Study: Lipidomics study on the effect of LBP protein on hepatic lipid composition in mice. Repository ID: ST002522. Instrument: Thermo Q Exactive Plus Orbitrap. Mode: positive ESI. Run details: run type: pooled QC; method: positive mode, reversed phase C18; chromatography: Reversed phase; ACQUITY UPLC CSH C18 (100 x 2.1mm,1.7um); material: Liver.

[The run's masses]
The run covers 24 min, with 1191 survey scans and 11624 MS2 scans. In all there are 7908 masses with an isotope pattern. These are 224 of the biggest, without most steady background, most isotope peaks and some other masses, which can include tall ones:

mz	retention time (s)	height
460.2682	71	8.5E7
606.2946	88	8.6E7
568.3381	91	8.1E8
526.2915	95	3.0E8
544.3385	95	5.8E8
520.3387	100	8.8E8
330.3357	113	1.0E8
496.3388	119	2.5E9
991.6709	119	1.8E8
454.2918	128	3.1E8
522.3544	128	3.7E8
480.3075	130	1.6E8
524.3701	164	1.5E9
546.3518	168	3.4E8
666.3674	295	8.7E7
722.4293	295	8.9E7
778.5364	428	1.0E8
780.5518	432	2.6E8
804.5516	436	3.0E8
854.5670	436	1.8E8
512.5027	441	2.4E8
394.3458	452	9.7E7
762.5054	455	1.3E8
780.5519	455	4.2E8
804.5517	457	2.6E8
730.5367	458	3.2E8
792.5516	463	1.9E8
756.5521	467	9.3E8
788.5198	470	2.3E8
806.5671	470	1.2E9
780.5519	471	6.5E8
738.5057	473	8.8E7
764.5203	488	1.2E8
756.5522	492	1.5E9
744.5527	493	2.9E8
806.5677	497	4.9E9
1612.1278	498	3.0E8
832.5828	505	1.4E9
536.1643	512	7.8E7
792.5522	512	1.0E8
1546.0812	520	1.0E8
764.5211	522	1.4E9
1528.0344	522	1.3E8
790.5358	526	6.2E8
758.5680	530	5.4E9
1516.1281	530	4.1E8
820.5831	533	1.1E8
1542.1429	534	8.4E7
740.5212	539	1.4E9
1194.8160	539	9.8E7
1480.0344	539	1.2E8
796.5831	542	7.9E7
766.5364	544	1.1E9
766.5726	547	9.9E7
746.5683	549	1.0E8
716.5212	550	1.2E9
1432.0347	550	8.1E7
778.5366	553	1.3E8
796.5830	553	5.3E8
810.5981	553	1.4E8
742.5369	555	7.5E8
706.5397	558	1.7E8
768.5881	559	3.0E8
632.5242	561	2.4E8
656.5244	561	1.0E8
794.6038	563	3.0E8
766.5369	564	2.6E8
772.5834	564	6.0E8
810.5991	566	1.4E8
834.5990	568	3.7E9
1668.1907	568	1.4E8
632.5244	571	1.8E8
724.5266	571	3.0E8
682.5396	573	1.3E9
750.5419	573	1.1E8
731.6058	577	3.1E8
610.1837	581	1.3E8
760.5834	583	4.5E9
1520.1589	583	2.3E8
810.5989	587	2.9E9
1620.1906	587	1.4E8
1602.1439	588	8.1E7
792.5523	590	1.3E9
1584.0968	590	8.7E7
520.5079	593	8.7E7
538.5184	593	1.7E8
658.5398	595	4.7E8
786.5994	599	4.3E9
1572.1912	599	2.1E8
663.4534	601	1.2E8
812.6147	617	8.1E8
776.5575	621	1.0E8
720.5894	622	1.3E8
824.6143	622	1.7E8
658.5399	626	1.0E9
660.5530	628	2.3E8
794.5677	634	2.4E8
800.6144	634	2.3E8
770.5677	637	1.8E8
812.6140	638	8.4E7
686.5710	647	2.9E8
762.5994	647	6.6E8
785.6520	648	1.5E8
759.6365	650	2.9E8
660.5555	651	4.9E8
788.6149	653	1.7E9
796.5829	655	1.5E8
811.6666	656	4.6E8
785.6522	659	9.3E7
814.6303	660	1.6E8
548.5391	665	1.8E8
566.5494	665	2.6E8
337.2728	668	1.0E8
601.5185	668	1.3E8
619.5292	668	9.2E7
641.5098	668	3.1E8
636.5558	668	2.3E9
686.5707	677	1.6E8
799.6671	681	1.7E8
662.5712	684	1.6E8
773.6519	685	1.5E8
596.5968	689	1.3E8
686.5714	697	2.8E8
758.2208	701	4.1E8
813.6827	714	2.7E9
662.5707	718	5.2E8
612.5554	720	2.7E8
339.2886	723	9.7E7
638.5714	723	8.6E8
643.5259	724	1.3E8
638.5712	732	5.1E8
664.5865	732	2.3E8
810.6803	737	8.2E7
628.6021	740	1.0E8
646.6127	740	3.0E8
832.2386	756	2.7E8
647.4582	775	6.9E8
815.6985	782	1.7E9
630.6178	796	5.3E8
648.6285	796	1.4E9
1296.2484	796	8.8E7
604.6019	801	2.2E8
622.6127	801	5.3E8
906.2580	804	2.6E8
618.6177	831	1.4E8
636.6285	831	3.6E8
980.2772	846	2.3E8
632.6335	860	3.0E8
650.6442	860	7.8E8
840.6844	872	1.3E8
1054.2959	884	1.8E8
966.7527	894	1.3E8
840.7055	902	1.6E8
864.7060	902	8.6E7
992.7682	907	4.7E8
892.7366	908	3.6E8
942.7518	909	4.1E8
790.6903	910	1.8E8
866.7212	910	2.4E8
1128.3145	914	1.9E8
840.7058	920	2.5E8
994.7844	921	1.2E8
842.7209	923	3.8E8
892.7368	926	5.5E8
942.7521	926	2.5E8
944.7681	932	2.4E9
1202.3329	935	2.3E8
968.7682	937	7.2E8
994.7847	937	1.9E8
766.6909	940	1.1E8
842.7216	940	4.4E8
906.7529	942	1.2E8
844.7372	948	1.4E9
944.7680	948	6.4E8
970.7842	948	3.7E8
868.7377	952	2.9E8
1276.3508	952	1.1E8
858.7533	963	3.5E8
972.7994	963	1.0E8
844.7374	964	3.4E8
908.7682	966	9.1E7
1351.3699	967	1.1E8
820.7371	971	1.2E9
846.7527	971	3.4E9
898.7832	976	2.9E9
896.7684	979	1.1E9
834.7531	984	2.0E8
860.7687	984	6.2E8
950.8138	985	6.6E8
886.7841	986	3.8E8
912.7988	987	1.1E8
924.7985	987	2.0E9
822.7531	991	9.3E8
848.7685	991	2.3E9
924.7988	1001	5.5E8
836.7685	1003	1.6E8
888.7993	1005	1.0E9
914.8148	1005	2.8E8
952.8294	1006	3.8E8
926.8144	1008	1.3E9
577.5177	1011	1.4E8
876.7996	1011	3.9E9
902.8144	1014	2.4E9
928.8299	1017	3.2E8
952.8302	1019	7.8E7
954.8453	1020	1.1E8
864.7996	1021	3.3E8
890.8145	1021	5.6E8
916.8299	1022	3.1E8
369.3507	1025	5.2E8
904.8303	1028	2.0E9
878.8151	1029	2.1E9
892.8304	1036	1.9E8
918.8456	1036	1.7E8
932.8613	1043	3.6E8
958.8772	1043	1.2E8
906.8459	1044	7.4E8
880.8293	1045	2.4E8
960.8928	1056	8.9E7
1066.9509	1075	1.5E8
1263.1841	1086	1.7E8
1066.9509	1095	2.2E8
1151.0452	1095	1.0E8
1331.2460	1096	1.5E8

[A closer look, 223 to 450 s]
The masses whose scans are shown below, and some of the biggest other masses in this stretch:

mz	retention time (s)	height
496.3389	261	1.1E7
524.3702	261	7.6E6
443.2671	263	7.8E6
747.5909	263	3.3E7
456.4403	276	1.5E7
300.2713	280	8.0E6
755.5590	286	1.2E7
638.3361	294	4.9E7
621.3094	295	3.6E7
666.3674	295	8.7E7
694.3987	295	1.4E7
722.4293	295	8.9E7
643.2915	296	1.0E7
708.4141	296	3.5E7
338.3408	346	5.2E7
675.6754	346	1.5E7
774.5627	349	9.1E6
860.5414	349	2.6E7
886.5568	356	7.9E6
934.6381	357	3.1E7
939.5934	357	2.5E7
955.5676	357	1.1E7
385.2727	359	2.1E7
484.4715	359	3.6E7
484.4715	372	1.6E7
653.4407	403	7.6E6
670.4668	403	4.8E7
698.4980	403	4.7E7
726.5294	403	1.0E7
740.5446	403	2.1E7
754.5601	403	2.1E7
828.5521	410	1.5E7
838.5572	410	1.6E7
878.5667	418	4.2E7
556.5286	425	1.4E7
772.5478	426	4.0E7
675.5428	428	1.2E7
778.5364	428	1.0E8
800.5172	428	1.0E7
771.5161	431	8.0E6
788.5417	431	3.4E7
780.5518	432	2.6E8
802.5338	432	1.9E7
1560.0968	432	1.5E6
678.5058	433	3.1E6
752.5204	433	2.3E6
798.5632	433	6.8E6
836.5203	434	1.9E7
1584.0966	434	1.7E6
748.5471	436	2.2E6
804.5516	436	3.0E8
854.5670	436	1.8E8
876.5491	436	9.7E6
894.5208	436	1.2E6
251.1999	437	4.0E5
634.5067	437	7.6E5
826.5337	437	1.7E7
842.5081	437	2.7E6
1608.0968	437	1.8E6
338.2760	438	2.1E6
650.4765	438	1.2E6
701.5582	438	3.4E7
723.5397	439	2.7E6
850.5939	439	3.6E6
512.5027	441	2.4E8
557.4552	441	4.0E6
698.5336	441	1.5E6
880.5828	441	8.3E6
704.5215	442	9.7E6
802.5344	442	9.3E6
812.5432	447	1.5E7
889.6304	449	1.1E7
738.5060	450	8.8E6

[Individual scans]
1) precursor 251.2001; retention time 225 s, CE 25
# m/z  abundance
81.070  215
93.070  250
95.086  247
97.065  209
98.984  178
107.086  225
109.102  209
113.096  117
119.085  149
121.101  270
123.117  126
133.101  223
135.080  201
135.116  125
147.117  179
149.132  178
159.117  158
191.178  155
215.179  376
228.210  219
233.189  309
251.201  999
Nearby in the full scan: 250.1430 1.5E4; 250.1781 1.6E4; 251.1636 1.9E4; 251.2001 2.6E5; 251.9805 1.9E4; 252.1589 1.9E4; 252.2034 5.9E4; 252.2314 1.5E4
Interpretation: The ion is C16H27O2+. Estimated probability 1.00.
Peak formulas, by exact mass:
  251.201 C16H27O2+ precursor
  215.179 C16H23+
  149.132 C11H17+
  147.117 C11H15+
  135.116 C10H15+
  135.080 C9H11O+
  133.101 C10H13+
  123.117 C9H15+
  121.101 C9H13+
  119.085 C9H11+
  113.096 C7H13O+
  109.102 C8H13+
  107.086 C8H11+
  97.065 C6H9O+
  95.086 C7H11+
  93.070 C7H9+
  81.070 C6H9+

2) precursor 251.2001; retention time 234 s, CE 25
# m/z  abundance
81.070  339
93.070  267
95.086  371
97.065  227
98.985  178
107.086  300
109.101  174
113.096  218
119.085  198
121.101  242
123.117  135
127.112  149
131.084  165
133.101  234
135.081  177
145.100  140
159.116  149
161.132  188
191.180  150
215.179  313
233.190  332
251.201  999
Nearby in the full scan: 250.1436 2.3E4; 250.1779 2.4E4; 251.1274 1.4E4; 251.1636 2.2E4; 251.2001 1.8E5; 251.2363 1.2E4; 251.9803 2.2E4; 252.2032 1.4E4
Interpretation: The ion is C16H27O2+. Estimated probability 1.00.
Peak formulas, by exact mass:
  251.201 C16H27O2+ precursor
  233.190 C16H25O+
  215.179 C16H23+
  191.180 C14H23+
  161.132 C12H17+
  135.081 C9H11O+
  133.101 C10H13+
  127.112 C8H15O+
  123.117 C9H15+
  121.101 C9H13+
  119.085 C9H11+
  113.096 C7H13O+
  109.101 C8H13+
  107.086 C8H11+
  97.065 C6H9O+
  95.086 C7H11+
  93.070 C7H9+
  81.070 C6H9+

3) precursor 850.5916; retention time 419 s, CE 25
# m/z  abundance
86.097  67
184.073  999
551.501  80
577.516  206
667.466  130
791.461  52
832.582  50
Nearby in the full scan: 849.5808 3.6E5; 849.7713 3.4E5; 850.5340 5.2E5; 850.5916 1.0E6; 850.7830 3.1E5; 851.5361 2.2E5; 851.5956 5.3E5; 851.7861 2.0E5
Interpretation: C48H85NO9P+; most likely C48H84NO9P as [M+H]+. No structure assigned. Estimated probability 0.91.
Peak formulas, by exact mass:
  184.073 C5H15NO4P+
  86.097 C5H12N+

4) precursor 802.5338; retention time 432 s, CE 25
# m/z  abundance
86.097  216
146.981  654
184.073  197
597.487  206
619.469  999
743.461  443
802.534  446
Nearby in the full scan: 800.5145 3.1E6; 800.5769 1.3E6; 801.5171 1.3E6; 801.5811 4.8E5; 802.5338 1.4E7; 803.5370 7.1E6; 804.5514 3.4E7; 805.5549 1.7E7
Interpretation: C44H78NNaO8P+; most likely C44H78NO8P as [M+Na]+. No structure assigned. Estimated probability 0.97. Class: Glycerophospholipids.
Peak formulas, by exact mass:
  802.534 C44H78NNaO8P+ precursor
  743.461 C41H69NaO8P+
  146.981 C2H5NaO4P+
  86.097 C5H12N+

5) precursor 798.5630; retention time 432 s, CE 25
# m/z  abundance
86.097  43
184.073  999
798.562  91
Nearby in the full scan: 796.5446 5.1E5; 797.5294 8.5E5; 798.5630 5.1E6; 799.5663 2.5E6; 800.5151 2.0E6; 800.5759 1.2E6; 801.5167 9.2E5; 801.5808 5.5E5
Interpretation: [M+H]+ of PC 36:4;O, C44H80NO9P. Estimated probability 0.98.
Peak formulas, by exact mass:
  798.562 C44H81NO9P+ precursor
  184.073 C5H15NO4P+
  86.097 C5H12N+

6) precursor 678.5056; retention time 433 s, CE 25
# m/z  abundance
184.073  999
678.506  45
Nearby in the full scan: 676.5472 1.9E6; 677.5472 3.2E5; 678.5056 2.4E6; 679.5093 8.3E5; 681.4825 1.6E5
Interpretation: C36H73NO8P+; most likely C36H72NO8P as [M+H]+. No structure assigned. Estimated probability 1.00. Class: Glycerophospholipids.
Peak formulas, by exact mass:
  678.506 C36H73NO8P+ precursor
  184.073 C5H15NO4P+

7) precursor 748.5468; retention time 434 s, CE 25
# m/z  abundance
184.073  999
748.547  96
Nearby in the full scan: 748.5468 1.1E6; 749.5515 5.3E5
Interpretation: Likely the lipid PC 32:1;O (C40H78NO9P, [M+H]+). Estimated probability 0.81.
Peak formulas, by exact mass:
  748.547 C40H79NO9P+ precursor
  184.073 C5H15NO4P+

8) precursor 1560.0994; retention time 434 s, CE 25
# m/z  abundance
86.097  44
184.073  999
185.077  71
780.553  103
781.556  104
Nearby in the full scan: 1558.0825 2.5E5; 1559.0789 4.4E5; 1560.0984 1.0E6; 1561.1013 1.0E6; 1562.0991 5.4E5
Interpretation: Likely the lipid PC 36:5 (C44H78NO8P, [2M+H]+). Another ion of the same compound would help confirm this. Estimated probability 0.87.
Peak formulas, by exact mass:
  184.073 C5H15NO4P+
  86.097 C5H12N+

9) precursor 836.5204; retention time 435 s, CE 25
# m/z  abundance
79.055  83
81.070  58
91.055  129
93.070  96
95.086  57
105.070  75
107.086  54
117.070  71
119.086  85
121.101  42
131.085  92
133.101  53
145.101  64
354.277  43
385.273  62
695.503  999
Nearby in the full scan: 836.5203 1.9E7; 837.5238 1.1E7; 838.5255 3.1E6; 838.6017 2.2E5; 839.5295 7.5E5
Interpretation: Appears at about the same time as scan 5, and the two masses fit one molecule, C44H80NO9P, as [M+H]+ there and [M+K]+ here. Going by this scan only: Level 3: PE 44:12 | C49H74NO8P | [M+H]+.
Peak formulas, by exact mass:
  354.277 C17H41NO4P+
  145.101 C11H13+
  133.101 C10H13+
  131.085 C10H11+
  121.101 C9H13+
  119.086 C9H11+
  117.070 C9H9+
  107.086 C8H11+
  105.070 C8H9+
  95.086 C7H11+
  93.070 C7H9+
  91.055 C7H7+
  81.070 C6H9+
  79.055 C6H7+

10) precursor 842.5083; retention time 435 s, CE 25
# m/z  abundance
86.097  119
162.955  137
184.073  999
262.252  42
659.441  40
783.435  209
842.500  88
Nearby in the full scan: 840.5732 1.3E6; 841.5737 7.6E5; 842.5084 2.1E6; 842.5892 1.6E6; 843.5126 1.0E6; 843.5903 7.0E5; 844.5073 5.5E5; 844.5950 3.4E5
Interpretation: [M+K]+ of PC 38:7, C46H78NO8P. Another ion of the same compound would help confirm this. Estimated probability 0.92.
Peak formulas, by exact mass:
  783.435 C43H69KO8P+
  162.955 C2H5KO4P+
  86.097 C5H12N+

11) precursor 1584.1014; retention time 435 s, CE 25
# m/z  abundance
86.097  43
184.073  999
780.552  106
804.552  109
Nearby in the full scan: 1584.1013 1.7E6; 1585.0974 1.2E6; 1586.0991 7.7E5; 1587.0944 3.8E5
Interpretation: Best ion formula, uncertain: C90H157N2O16P2+.
Peak formulas, by exact mass:
  184.073 C5H15NO4P+
  86.097 C5H12N+

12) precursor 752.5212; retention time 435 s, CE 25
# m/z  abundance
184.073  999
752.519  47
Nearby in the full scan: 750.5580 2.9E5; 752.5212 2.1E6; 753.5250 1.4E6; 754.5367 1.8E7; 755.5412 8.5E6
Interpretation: [M+H]+ of PC 34:5, C42H74NO8P. Estimated probability 0.99.
Peak formulas, by exact mass:
  752.519 C42H75NO8P+ precursor
  184.073 C5H15NO4P+

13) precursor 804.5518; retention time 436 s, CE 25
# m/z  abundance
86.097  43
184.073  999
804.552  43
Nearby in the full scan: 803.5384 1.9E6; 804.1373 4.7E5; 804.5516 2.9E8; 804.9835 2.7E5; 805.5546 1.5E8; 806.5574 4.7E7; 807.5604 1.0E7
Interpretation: Comes out with scan 10, and together they fit one molecule, C46H78NO8P, as [M+K]+ there and [M+H]+ here. So this ion is probably C46H79NO8P+.
Peak formulas, by exact mass:
  804.552 C46H79NO8P+ precursor
  184.073 C5H15NO4P+
  86.097 C5H12N+

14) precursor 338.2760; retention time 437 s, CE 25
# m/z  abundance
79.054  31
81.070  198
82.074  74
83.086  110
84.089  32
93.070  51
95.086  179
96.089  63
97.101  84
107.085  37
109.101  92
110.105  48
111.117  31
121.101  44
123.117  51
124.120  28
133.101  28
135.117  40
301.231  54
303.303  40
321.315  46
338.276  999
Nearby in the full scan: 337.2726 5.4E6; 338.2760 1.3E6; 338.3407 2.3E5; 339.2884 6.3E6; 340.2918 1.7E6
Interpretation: Tentatively the lipid MG 18:2 (C21H38O4, [M+H-H2O]+). The selected precursor is its M+1 isotope peak. Estimated probability 0.54.

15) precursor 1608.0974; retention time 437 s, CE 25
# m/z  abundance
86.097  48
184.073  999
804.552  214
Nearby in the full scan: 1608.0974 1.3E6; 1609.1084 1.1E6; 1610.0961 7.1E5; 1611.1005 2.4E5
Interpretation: Comes out with scan 10, and the two masses fit one molecule, C46H78NO8P, as [M+K]+ there and [2M+H]+ here. Likely the lipid PC 38:7 (C46H78NO8P, [2M+H]+). Another ion of the same compound would help confirm this. Estimated probability 0.89.
Peak formulas, by exact mass:
  184.073 C5H15NO4P+
  86.097 C5H12N+

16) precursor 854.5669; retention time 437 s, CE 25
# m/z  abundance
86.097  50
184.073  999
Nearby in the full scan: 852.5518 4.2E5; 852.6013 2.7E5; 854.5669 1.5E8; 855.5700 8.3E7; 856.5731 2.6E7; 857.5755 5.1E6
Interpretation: [M+H]+ of PC 42:10, C50H80NO8P. Estimated probability 0.98.
Peak formulas, by exact mass:
  184.073 C5H15NO4P+
  86.097 C5H12N+

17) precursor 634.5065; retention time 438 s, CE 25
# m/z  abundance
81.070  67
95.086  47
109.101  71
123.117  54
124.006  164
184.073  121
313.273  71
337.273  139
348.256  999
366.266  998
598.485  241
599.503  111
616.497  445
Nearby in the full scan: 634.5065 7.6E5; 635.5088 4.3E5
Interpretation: Best ion formula, uncertain: C35H72NO6S+. Estimated probability 0.58.
Peak formulas, by exact mass:
  616.497 C35H70NO5S+
  598.485 C35H68NO4S+
  348.256 C21H34NO3+
  313.273 C19H37O3+
  124.006 C2H6NO3S+
  123.117 C9H15+
  109.101 C8H13+
  95.086 C7H11+
  81.070 C6H9+

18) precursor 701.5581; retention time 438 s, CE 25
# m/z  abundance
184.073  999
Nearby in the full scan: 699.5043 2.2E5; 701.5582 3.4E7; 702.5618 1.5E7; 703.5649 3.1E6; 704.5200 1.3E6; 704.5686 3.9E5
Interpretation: C39H78N2O6P+; most likely C39H77N2O6P as [M+H]+. No structure assigned. Estimated probability 1.00.
Peak formulas, by exact mass:
  184.073 C5H15NO4P+

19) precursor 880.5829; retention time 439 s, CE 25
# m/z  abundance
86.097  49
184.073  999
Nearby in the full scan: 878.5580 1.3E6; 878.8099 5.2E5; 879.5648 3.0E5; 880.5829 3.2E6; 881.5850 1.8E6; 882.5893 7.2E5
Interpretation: Best ion formula, uncertain: C52H83NO8P+. Estimated probability 0.74.
Peak formulas, by exact mass:
  184.073 C5H15NO4P+
  86.097 C5H12N+

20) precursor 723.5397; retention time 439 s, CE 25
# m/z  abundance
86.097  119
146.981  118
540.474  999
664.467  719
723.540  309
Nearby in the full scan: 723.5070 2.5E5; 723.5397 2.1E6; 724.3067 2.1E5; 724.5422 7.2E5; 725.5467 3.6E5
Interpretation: Appears at about the same time as scan 18, and together they fit one molecule, C39H77N2O6P, as [M+H]+ there and [M+Na]+ here. [M+Na]+ of SM 34:2;O2, C39H77N2O6P. Estimated probability 0.99.
Peak formulas, by exact mass:
  723.540 C39H77N2NaO6P+ precursor
  664.467 C36H68NNaO6P+
  540.474 C34H63NNaO2+
  86.097 C5H12N+

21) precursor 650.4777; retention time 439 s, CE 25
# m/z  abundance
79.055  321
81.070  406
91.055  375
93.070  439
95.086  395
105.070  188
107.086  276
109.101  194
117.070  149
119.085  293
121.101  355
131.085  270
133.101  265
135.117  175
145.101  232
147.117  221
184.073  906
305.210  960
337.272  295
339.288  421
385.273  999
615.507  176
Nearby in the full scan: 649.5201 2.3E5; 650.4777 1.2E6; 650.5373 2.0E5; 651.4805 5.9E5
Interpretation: Level 3: PC 26:0 | C34H68NO8P | [M+H]+.
Peak formulas, by exact mass:
  385.273 C18H42O6P+
  184.073 C5H15NO4P+
  147.117 C11H15+
  145.101 C11H13+
  135.117 C10H15+
  133.101 C10H13+
  131.085 C10H11+
  121.101 C9H13+
  119.085 C9H11+
  117.070 C9H9+
  109.101 C8H13+
  107.086 C8H11+
  105.070 C8H9+
  95.086 C7H11+
  93.070 C7H9+
  91.055 C7H7+
  81.070 C6H9+
  79.055 C6H7+

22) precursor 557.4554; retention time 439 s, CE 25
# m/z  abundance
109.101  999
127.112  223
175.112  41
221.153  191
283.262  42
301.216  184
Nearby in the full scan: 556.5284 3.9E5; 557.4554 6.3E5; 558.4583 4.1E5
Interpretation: The ion is C36H61O4+. Estimated probability 0.96.
Peak formulas, by exact mass:
  301.216 C20H29O2+
  221.153 C14H21O2+
  175.112 C12H15O+
  127.112 C8H15O+
  109.101 C8H13+

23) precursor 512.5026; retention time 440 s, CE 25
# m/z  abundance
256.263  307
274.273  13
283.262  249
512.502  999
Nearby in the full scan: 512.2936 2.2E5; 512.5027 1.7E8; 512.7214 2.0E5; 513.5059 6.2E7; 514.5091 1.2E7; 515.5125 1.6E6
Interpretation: The ion is C32H66NO3+. A better scan would help confirm this.

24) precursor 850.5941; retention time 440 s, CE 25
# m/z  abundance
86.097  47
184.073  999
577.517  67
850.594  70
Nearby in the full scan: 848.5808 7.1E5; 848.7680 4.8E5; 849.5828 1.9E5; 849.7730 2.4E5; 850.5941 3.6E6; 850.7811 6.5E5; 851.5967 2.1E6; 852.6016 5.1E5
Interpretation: C48H85NO9P+; most likely C48H84NO9P as [M+H]+. No structure assigned. Estimated probability 0.89. Class: Glycerophospholipids.
Peak formulas, by exact mass:
  850.594 C48H85NO9P+ precursor
  184.073 C5H15NO4P+
  86.097 C5H12N+

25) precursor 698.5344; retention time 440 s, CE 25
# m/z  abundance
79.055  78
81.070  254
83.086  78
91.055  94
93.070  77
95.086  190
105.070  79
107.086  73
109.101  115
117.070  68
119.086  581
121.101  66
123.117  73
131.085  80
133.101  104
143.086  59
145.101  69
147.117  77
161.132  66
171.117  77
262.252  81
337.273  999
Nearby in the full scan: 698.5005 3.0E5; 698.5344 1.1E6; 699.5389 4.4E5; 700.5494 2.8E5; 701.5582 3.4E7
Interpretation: Best ion formula, uncertain: C43H72NO6+.
Peak formulas, by exact mass:
  337.273 C21H37O3+
  262.252 C18H32N+
  171.117 C13H15+
  161.132 C12H17+
  147.117 C11H15+
  145.101 C11H13+
  143.086 C11H11+
  133.101 C10H13+
  131.085 C10H11+
  123.117 C9H15+
  121.101 C9H13+
  119.086 C9H11+
  117.070 C9H9+
  109.101 C8H13+
  107.086 C8H11+
  105.070 C8H9+
  95.086 C7H11+
  93.070 C7H9+
  91.055 C7H7+
  83.086 C6H11+
  81.070 C6H9+
  79.055 C6H7+

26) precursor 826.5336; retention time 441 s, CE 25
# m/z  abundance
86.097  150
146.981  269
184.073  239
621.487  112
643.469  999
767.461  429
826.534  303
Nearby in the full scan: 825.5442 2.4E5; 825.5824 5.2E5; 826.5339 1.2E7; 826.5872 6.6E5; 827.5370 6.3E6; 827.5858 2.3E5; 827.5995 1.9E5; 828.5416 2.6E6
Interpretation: Elutes with scan 10, and together they fit one molecule, C46H78NO8P, as [M+K]+ there and [M+Na]+ here. The ion is then C46H78NNaO8P+.
Peak formulas, by exact mass:
  826.534 C46H78NNaO8P+ precursor
  767.461 C43H69NaO8P+
  146.981 C2H5NaO4P+
  86.097 C5H12N+

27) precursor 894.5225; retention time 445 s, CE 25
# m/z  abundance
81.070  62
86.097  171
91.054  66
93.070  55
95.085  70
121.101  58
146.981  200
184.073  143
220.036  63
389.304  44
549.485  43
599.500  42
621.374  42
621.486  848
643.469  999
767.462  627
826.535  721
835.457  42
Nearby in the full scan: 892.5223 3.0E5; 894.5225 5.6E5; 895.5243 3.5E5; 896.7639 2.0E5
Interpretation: Small ions: 121.101 C9H13+, 95.085 C7H11+, 93.070 C7H9+, 91.054 C7H7+, 86.097 C5H12N+, 81.070 C6H9+. No formula scored well. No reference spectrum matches.

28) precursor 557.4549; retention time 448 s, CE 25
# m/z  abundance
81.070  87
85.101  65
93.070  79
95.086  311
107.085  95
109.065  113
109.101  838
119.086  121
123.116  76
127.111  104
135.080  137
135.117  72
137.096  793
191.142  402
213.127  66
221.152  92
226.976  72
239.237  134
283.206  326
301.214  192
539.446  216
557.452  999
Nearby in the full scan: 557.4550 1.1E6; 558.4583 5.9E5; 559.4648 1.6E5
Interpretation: Neutral losses: H2O to 539.446. Small ions: 135.117 C10H15+, 119.086 C9H11+, 109.101 C8H13+, 107.085 C8H11+, 95.086 C7H11+, 93.070 C7H9+, 85.101 C6H13+, 81.070 C6H9+. No formula scored well. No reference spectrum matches.

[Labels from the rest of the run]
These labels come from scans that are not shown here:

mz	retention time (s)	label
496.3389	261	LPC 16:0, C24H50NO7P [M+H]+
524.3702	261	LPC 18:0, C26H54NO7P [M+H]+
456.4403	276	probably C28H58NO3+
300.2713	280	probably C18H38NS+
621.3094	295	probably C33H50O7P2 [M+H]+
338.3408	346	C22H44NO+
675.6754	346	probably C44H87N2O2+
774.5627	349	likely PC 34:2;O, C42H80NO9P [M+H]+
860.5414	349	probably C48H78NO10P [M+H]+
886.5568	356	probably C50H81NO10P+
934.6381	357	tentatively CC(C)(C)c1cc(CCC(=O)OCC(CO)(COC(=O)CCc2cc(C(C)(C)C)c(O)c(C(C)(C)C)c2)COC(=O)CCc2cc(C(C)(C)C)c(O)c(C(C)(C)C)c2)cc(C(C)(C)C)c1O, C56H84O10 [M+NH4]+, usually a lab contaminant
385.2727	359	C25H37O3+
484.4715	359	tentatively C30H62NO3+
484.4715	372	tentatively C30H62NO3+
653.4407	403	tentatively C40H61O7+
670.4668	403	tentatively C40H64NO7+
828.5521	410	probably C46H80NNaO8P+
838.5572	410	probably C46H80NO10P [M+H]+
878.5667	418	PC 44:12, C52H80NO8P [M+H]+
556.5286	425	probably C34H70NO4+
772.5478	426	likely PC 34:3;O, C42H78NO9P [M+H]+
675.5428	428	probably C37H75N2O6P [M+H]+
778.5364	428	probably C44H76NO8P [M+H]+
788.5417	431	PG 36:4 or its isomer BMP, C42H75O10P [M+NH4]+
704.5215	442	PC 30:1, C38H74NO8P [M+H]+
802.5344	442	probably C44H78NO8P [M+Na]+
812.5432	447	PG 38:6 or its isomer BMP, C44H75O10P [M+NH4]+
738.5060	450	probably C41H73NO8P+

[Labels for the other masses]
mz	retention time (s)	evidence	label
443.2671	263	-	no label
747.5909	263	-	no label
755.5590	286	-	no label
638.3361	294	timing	probably [M+NH4]+ of the molecule that gives 621.3094 (C33H50O7P2)
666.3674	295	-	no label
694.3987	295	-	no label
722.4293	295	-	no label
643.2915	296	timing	probably [M+Na]+ of the molecule that gives 621.3094 (C33H50O7P2)
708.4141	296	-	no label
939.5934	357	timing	probably [M+Na]+ of the molecule that gives 934.6381 (C56H84O10), usually a lab contaminant
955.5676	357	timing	probably [M+K]+ of the molecule that gives 934.6381 (C56H84O10), usually a lab contaminant
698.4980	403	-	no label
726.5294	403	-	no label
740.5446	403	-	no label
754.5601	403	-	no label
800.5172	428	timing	probably [M+Na]+ of the molecule that gives 778.5364 (C44H76NO8P)
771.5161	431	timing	probably [M+H]+ of the molecule that gives 788.5417 (PG 36:4 or its isomer BMP)
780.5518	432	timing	probably [M+H]+ of the molecule that gives 1560.0968 (likely PC 36:5)
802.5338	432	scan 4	probably C44H78NO8P [M+Na]+
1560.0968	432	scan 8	likely PC 36:5, C44H78NO8P [2M+H]+
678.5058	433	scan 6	probably C36H72NO8P [M+H]+
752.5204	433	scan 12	PC 34:5, C42H74NO8P [M+H]+
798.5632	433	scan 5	PC 36:4;O, C44H80NO9P [M+H]+
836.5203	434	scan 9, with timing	PE 44:12, C49H74NO8P [M+H]+, though it may just be [M+K]+ of the molecule that gives 798.5632 (PC 36:4;O)
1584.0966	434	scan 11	tentatively C90H157N2O16P2+
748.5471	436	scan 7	likely PC 32:1;O, C40H78NO9P [M+H]+
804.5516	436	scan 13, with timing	probably [M+H]+ of the molecule that gives 842.5081 (likely PC 38:7)
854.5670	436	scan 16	PC 42:10, C50H80NO8P [M+H]+
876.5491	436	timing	probably [M+Na]+ of the molecule that gives 854.5670 (PC 42:10)
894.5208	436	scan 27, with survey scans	probably an isotope peak of 892.5227
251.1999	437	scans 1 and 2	C16H27O2+
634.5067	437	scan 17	tentatively C35H72NO6S+
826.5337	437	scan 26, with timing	probably [M+Na]+ of the molecule that gives 842.5081 (likely PC 38:7)
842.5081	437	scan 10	likely PC 38:7, C46H78NO8P [M+K]+
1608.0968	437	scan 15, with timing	probably [2M+H]+ of the molecule that gives 842.5081 (likely PC 38:7)
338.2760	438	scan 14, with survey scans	probably an isotope peak of 337.2726
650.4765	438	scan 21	PC 26:0, C34H68NO8P [M+H]+
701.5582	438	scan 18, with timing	probably [M+H]+ of the molecule that gives 723.5397 (SM 34:2;O2)
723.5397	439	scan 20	SM 34:2;O2, C39H77N2O6P [M+Na]+
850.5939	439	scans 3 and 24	probably C48H84NO9P [M+H]+
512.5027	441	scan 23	probably C32H66NO3+
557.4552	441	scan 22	C36H61O4+
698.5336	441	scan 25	tentatively C43H72NO6+
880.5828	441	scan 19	tentatively C52H83NO8P+
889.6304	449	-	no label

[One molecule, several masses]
- At 295 s, 3 masses probably come from one molecule, C33H50O7P2: 621.3094 [M+H]+, 643.2915 [M+Na]+ and 638.3361 [M+NH4]+.
- At 357 s, 3 masses probably come from one molecule, tentatively CC(C)(C)c1cc(CCC(=O)OCC(CO)(COC(=O)CCc2cc(C(C)(C)C)c(O)c(C(C)(C)C)c2)COC(=O)CCc2cc(C(C)(C)C)c(O)c(C(C)(C)C)c2)cc(C(C)(C)C)c1O (C56H84O10), usually a lab contaminant: 934.6381 [M+NH4]+, 939.5934 [M+Na]+ and 955.5676 [M+K]+.
- At 428 s, 2 masses probably come from one molecule, C44H76NO8P: 778.5364 [M+H]+ and 800.5172 [M+Na]+.
- At 431 s, 2 masses probably come from one molecule, PG 36:4 or its isomer BMP (C42H75O10P): 788.5417 [M+NH4]+ and 771.5161 [M+H]+.
- At 432 s, 2 masses probably come from one molecule, likely PC 36:5 (C44H78NO8P): 1560.0968 [2M+H]+ and 780.5518 [M+H]+.
- At 436 s, 2 masses probably come from one molecule, PC 42:10 (C50H80NO8P): 854.5670 [M+H]+ and 876.5491 [M+Na]+.
- At 437 s, 4 masses probably come from one molecule, likely PC 38:7 (C46H78NO8P): 842.5081 [M+K]+, 804.5516 [M+H]+, 826.5337 [M+Na]+ and 1608.0968 [2M+H]+.
- At 439 s, 2 masses probably come from one molecule, SM 34:2;O2 (C39H77N2O6P): 723.5397 [M+Na]+ and 701.5582 [M+H]+.